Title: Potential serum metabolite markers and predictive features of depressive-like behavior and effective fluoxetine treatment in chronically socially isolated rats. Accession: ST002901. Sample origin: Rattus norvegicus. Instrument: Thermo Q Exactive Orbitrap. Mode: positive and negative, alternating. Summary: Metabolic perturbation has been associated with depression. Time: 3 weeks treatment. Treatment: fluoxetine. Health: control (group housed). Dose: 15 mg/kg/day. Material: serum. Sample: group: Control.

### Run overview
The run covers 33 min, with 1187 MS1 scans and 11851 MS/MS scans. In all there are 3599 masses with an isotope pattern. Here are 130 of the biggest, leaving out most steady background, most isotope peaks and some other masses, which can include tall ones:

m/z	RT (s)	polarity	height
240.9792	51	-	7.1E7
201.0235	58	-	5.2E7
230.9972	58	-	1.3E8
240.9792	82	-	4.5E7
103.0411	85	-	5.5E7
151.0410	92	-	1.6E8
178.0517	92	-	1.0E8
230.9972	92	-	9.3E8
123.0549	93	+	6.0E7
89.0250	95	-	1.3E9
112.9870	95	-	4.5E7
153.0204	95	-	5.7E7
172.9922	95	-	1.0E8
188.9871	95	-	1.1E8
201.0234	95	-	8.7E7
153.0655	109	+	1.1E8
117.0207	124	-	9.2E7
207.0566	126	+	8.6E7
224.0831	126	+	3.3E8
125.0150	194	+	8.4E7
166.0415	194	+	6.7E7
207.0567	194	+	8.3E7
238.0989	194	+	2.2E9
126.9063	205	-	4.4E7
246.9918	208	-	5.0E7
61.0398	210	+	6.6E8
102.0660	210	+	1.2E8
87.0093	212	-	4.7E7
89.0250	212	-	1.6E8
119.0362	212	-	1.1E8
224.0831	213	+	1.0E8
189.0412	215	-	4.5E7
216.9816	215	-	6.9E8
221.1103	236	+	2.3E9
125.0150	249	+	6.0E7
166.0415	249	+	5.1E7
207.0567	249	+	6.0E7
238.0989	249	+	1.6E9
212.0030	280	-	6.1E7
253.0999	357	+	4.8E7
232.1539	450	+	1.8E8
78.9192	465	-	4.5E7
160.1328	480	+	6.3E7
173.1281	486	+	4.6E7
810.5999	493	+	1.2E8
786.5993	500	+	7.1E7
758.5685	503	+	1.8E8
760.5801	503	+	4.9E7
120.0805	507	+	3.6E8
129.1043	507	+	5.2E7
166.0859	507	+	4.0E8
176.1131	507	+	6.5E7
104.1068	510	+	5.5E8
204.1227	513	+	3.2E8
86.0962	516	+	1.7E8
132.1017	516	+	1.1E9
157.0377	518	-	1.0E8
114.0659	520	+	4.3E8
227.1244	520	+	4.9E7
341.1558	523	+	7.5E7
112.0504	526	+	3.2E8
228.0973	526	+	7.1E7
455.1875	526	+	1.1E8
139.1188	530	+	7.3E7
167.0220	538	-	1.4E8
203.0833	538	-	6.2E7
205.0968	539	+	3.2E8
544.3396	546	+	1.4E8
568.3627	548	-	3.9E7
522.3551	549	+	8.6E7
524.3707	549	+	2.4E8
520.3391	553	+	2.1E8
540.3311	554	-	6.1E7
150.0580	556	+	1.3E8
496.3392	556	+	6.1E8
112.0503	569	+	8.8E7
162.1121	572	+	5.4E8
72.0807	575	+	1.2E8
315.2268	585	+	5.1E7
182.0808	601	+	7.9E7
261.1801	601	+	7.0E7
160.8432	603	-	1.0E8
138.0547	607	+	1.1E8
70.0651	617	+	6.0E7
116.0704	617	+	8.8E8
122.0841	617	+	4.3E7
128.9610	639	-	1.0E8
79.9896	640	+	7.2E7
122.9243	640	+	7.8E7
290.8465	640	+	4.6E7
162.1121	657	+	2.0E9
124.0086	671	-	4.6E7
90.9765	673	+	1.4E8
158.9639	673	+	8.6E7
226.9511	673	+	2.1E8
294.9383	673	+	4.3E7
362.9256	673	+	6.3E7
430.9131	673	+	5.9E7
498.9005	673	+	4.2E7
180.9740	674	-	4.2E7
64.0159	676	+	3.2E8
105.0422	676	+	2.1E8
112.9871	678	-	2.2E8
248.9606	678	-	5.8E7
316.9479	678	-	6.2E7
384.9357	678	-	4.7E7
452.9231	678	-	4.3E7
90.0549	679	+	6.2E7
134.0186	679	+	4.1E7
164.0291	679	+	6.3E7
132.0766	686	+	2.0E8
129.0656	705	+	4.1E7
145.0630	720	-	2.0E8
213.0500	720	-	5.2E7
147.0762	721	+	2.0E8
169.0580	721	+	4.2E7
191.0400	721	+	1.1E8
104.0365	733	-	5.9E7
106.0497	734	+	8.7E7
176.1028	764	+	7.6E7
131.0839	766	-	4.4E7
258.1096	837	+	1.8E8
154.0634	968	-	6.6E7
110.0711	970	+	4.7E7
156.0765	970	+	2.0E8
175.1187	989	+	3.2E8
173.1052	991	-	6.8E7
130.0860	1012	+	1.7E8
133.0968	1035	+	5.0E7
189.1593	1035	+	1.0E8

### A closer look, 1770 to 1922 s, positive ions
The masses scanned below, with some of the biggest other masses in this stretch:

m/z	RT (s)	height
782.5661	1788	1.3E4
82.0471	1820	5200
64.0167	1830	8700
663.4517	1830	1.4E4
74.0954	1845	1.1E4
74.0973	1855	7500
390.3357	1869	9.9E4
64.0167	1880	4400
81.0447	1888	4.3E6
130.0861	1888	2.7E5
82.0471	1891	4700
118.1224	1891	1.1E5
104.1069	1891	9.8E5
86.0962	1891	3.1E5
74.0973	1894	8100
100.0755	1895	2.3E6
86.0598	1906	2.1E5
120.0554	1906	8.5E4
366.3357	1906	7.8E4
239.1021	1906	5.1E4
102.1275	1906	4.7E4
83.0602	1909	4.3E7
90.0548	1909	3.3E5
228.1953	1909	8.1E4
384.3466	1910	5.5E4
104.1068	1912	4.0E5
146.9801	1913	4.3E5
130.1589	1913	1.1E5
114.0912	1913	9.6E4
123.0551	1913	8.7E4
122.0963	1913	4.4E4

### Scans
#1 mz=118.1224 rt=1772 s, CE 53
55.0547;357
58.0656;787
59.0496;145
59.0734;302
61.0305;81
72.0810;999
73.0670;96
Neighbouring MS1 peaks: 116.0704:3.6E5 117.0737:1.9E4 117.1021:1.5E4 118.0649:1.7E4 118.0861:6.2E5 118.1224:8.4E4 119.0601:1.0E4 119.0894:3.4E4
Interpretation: The ion is C6H16NO+.
Fragment ions: 55.0547: C4H7+; 58.0656: C3H8N+ loss of C3H8O; 59.0496: C3H7O+ loss of C3H9N; 72.0810: C4H10N+ loss of C2H6O

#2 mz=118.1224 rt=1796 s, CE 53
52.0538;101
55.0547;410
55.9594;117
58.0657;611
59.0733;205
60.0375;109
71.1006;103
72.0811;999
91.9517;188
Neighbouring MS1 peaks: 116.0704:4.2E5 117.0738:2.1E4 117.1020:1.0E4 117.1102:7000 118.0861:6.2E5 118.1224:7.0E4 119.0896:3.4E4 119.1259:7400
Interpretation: The ion is C6H16NO+. Class: Organonitrogen compounds.
Structure candidates for C6H16NO [M]+, most likely first: 2-methylcholine, CC(O)C[N+](C)(C)C: 0.10; none of these: 0.90
Fragment ions: 55.0547: C4H7+; 58.0657: C3H8N+ loss of C3H8O; 72.0811: C4H10N+ loss of C2H6O

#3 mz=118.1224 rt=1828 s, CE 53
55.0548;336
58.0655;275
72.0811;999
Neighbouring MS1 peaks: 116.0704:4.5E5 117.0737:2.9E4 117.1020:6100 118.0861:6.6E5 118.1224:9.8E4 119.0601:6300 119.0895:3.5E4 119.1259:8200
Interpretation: The ion is C6H16NO+. Class: Organonitrogen compounds.
Structure candidates for C6H16NO [M]+, most likely first: 2-methylcholine, CC(O)C[N+](C)(C)C: 0.10; none of these: 0.90
Fragment ions: 55.0548: C4H7+; 58.0655: C3H8N+ loss of C3H8O; 72.0811: C4H10N+ loss of C2H6O

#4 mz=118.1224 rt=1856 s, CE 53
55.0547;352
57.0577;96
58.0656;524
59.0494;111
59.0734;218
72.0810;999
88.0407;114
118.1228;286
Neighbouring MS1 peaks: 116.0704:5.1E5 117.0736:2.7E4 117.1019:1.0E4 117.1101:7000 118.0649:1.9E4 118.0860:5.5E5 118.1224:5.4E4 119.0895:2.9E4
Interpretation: The ion is C6H16NO+. Class: Organonitrogen compounds.
Structure candidates for C6H16NO [M]+, most likely first: 2-methylcholine, CC(O)C[N+](C)(C)C: 0.10; none of these: 0.90
Fragment ions: 55.0547: C4H7+; 58.0656: C3H8N+ loss of C3H8O; 59.0494: C3H7O+ loss of C3H9N; 72.0810: C4H10N+ loss of C2H6O; 118.1228: C6H16NO+ (precursor)

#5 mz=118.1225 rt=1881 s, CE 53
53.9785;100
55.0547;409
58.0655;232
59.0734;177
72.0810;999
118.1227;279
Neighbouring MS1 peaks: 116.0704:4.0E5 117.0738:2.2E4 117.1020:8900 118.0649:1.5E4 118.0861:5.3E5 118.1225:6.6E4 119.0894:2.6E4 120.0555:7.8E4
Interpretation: The ion is C6H16NO+. Class: Organonitrogen compounds.
Structure candidates for C6H16NO [M]+, most likely first: 2-methylcholine, CC(O)C[N+](C)(C)C: 0.10; none of these: 0.90
Fragment ions: 55.0547: C4H7+; 58.0655: C3H8N+ loss of C3H8O; 72.0810: C4H10N+ loss of C2H6O; 118.1227: C6H16NO+ (precursor)

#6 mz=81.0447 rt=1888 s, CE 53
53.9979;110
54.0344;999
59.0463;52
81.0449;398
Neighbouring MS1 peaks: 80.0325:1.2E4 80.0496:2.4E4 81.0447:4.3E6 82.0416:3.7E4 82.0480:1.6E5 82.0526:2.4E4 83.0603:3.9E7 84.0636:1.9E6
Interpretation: The ion is C4H5N2+.
Structure candidates for C4H4N2 [M+H]+, most likely first: Pyrimidine, c1cncnc1: 0.08; Pyrazine, c1cnccn1: 0.08; Pyridazine, c1ccnnc1: 0.03; none of these: 0.81
Fragment ions: 54.0344: C3H4N+ loss of HCN; 81.0449: C4H5N2+ (precursor)

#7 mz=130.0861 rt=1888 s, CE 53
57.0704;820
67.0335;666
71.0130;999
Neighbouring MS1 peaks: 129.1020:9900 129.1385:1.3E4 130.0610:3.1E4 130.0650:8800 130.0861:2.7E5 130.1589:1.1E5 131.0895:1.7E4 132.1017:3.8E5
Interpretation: The ion is C6H12NO2+.
Fragment ions: 57.0704: C4H9+ loss of C2H3NO2; 71.0130: C3H3O2+ loss of C3H9N

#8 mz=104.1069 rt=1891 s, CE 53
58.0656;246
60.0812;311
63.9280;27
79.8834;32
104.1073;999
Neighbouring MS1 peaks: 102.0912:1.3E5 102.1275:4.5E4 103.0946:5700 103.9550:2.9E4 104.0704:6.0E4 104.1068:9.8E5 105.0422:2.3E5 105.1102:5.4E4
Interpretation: The ion is C5H14NO+. Class: Organonitrogen compounds.
Fragment ions: 58.0656: C3H8N+ loss of C2H6O; 60.0812: C3H10N+ loss of C2H4O; 104.1073: C5H14NO+ (precursor)

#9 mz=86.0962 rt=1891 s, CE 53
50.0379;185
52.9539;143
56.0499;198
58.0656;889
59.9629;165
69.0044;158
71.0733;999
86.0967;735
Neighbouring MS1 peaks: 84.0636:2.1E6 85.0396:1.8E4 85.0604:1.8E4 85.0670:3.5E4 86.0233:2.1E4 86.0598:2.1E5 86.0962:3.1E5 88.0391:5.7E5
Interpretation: The ion is C5H12N+.
Fragment ions: 56.0499: C3H6N+ loss of C2H6; 58.0656: C3H8N+ loss of C2H4; 86.0967: C5H12N+ (precursor)

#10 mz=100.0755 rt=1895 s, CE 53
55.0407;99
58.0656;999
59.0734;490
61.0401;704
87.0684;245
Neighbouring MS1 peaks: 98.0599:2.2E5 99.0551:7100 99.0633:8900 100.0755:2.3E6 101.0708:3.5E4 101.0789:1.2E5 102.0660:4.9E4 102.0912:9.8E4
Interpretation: The ion is C5H10NO+.
Fragment ions: 58.0656: C3H8N+ loss of C2H2O

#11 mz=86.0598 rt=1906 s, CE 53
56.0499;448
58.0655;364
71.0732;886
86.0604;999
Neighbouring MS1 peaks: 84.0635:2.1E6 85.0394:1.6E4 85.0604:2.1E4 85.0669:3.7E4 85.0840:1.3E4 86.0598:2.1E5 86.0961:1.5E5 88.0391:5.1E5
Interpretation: Likely formula C4H7NO ([M+H]+, ion C4H8NO+).

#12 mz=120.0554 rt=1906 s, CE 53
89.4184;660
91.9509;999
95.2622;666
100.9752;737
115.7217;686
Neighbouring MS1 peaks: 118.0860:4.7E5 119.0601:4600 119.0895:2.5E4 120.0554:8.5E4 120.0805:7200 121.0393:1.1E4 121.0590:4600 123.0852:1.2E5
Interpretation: Best ion formula, uncertain: C6H6N3+. This scan alone may not settle the call. Some main peaks are unassigned, so the spectrum may be mixed.

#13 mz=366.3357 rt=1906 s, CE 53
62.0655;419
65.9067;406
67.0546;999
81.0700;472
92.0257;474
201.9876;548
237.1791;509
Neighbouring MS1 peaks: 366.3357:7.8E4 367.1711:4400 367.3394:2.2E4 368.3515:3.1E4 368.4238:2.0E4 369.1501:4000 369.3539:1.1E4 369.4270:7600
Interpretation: Best ion formula, uncertain: C23H44NO2+.
Fragment ions: 67.0546: C5H7+; 81.0700: C6H9+; 92.0257: C6H4O+•

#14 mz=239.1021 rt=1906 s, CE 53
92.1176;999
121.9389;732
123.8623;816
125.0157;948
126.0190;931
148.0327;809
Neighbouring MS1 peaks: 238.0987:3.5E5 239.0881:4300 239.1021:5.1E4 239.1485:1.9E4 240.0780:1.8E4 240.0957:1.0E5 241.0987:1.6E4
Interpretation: Best ion formula, uncertain: C11H15N2O4+. This scan alone may not settle the call. Some main peaks are unassigned, so the spectrum may be mixed.

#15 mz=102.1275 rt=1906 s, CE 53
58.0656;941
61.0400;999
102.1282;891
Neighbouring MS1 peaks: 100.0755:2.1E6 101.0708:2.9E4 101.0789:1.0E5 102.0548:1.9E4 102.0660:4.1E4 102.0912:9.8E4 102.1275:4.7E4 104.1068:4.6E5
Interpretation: Best ion formula, uncertain: C6H16N+. This scan alone may not settle the call. The spectrum may be mixed.

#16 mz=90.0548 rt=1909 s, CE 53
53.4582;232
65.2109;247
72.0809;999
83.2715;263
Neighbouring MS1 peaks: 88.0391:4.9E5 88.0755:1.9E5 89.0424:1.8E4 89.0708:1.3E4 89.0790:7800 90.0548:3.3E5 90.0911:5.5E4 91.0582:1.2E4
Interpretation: The ion is C3H8NO2+. This scan alone may not settle the call. Some main peaks are unassigned, so the spectrum may be mixed.

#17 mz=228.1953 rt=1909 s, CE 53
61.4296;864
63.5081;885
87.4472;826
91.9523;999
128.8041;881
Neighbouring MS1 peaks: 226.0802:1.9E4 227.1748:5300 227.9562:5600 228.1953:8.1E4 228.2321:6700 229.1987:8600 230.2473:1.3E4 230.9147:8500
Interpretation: The ion is C13H26NO2+. This scan alone may not settle the call. Some main peaks are unassigned, so the spectrum may be mixed.

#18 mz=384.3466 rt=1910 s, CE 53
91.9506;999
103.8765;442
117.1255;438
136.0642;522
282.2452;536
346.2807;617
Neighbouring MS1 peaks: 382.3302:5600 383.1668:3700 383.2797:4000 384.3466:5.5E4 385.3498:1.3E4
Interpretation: Best ion formula, uncertain: C23H46NO3+. Some main peaks are unassigned, so the spectrum may be mixed.

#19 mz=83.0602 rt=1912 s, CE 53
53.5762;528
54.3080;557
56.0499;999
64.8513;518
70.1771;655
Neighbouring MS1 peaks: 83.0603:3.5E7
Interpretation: The ion is C4H7N2+. This scan alone may not settle the call. Some main peaks are unassigned, so the spectrum may be mixed.

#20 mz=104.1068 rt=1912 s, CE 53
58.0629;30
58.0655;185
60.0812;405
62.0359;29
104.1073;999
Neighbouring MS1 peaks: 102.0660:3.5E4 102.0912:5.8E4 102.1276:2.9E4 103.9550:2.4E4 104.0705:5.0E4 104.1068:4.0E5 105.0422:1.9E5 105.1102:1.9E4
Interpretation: Tentatively Choline, C[N+](C)(C)CCO or a related isomer (C5H14NO, [M]+). Class: Organonitrogen compounds.
Structure candidates, most likely first: Choline, C[N+](C)(C)CCO as [M]+: 0.39; 1-(trimethylazaniumyl)ethanolate, CC([O-])[N+](C)(C)C as [M+H]+: 0.03; none of these: 0.58
Fragment ions: 58.0655: C3H8N+ loss of C2H6O; 60.0812: C3H10N+ loss of C2H4O; 104.1073: C5H14NO+ (precursor)

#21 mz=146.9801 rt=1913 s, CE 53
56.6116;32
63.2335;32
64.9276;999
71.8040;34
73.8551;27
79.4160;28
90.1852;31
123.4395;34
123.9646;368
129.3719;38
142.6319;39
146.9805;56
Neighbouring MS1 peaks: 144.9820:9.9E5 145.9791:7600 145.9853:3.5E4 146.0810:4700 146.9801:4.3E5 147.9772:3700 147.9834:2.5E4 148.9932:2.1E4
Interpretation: Reads as inorganic or metal-containing ion.

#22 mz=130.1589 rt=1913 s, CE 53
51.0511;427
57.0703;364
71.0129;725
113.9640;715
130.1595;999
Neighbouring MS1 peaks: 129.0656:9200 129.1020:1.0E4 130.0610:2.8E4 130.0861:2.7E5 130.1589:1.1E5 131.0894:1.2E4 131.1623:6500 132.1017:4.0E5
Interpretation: Best ion formula, uncertain: C8H20N+. Some main peaks are unassigned, so the spectrum may be mixed. The spectrum may be mixed.

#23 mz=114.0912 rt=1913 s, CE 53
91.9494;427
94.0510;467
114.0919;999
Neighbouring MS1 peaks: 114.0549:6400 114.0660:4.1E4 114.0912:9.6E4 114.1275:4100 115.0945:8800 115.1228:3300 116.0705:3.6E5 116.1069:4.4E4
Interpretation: Best ion formula, uncertain: C6H12NO+. This scan alone may not settle the call.

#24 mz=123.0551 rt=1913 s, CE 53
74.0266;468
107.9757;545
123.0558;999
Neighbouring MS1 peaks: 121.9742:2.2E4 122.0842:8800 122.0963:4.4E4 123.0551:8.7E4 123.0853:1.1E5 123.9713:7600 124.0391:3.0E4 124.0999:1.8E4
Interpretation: Best ion formula, uncertain: C6H7N2O+. This scan alone may not settle the call. The spectrum may be mixed.

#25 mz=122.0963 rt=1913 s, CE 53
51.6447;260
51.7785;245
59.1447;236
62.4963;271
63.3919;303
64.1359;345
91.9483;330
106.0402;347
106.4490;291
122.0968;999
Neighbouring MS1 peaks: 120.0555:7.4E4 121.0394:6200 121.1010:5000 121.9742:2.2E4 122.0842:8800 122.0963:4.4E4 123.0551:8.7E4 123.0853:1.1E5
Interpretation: Best ion formula, uncertain: C8H12N+. This scan alone may not settle the call. Some main peaks are unassigned, so the spectrum may be mixed.

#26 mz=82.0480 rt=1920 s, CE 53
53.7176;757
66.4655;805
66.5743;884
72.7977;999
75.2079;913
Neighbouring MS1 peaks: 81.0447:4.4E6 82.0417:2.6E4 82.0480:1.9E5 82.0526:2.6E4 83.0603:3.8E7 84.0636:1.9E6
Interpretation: The ion is C4H5N2+. The selected precursor is its M+1 isotope peak.

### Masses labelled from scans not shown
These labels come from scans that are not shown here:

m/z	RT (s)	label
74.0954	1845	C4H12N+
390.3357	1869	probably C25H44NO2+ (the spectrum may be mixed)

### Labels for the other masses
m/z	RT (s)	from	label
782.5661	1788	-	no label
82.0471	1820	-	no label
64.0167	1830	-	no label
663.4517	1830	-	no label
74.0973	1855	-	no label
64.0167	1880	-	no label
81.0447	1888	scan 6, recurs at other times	C4H5N2+ (perhaps background, or a peak's tail)
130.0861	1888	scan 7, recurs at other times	C6H12NO2+ (perhaps background, or a peak's tail)
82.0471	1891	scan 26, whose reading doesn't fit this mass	no label
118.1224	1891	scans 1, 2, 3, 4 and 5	C6H16NO+
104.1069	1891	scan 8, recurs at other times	C5H14NO+ (perhaps background, or a peak's tail)
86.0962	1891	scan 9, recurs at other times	C5H12N+ (perhaps background, or a peak's tail)
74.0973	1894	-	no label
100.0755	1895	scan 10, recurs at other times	C5H10NO+ (perhaps background, or a peak's tail)
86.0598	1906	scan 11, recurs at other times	probably C4H7NO [M+H]+ (perhaps background, or a peak's tail)
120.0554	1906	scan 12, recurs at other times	tentatively C6H6N3+ (the spectrum may be mixed) (perhaps background, or a peak's tail)
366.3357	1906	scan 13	tentatively C23H44NO2+
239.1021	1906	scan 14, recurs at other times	tentatively C11H15N2O4+ (the spectrum may be mixed) (perhaps background, or a peak's tail)
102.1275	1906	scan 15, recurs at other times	tentatively C6H16N+ (the spectrum may be mixed) (perhaps background, or a peak's tail)
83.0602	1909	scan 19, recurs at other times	probably C4H7N2+ (the spectrum may be mixed) (perhaps background, or a peak's tail)
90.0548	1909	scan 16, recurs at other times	probably C3H8NO2+ (the spectrum may be mixed) (perhaps background, or a peak's tail)
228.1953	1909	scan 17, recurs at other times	probably C13H26NO2+ (the spectrum may be mixed) (perhaps background, or a peak's tail)
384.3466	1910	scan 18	tentatively C23H46NO3+ (the spectrum may be mixed)
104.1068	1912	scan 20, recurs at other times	tentatively Choline or an isomer, C5H14NO [M]+ (perhaps background, or a peak's tail)
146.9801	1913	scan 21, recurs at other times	probably an inorganic or metal-containing ion (perhaps background, or a peak's tail)
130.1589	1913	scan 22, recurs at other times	tentatively C8H20N+ (the spectrum may be mixed) (perhaps background, or a peak's tail)
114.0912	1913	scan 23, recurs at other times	tentatively C6H12NO+ (perhaps background, or a peak's tail)
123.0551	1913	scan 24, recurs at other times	tentatively C6H7N2O+ (the spectrum may be mixed) (perhaps background, or a peak's tail)
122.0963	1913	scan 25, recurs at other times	tentatively C8H12N+ (the spectrum may be mixed) (perhaps background, or a peak's tail)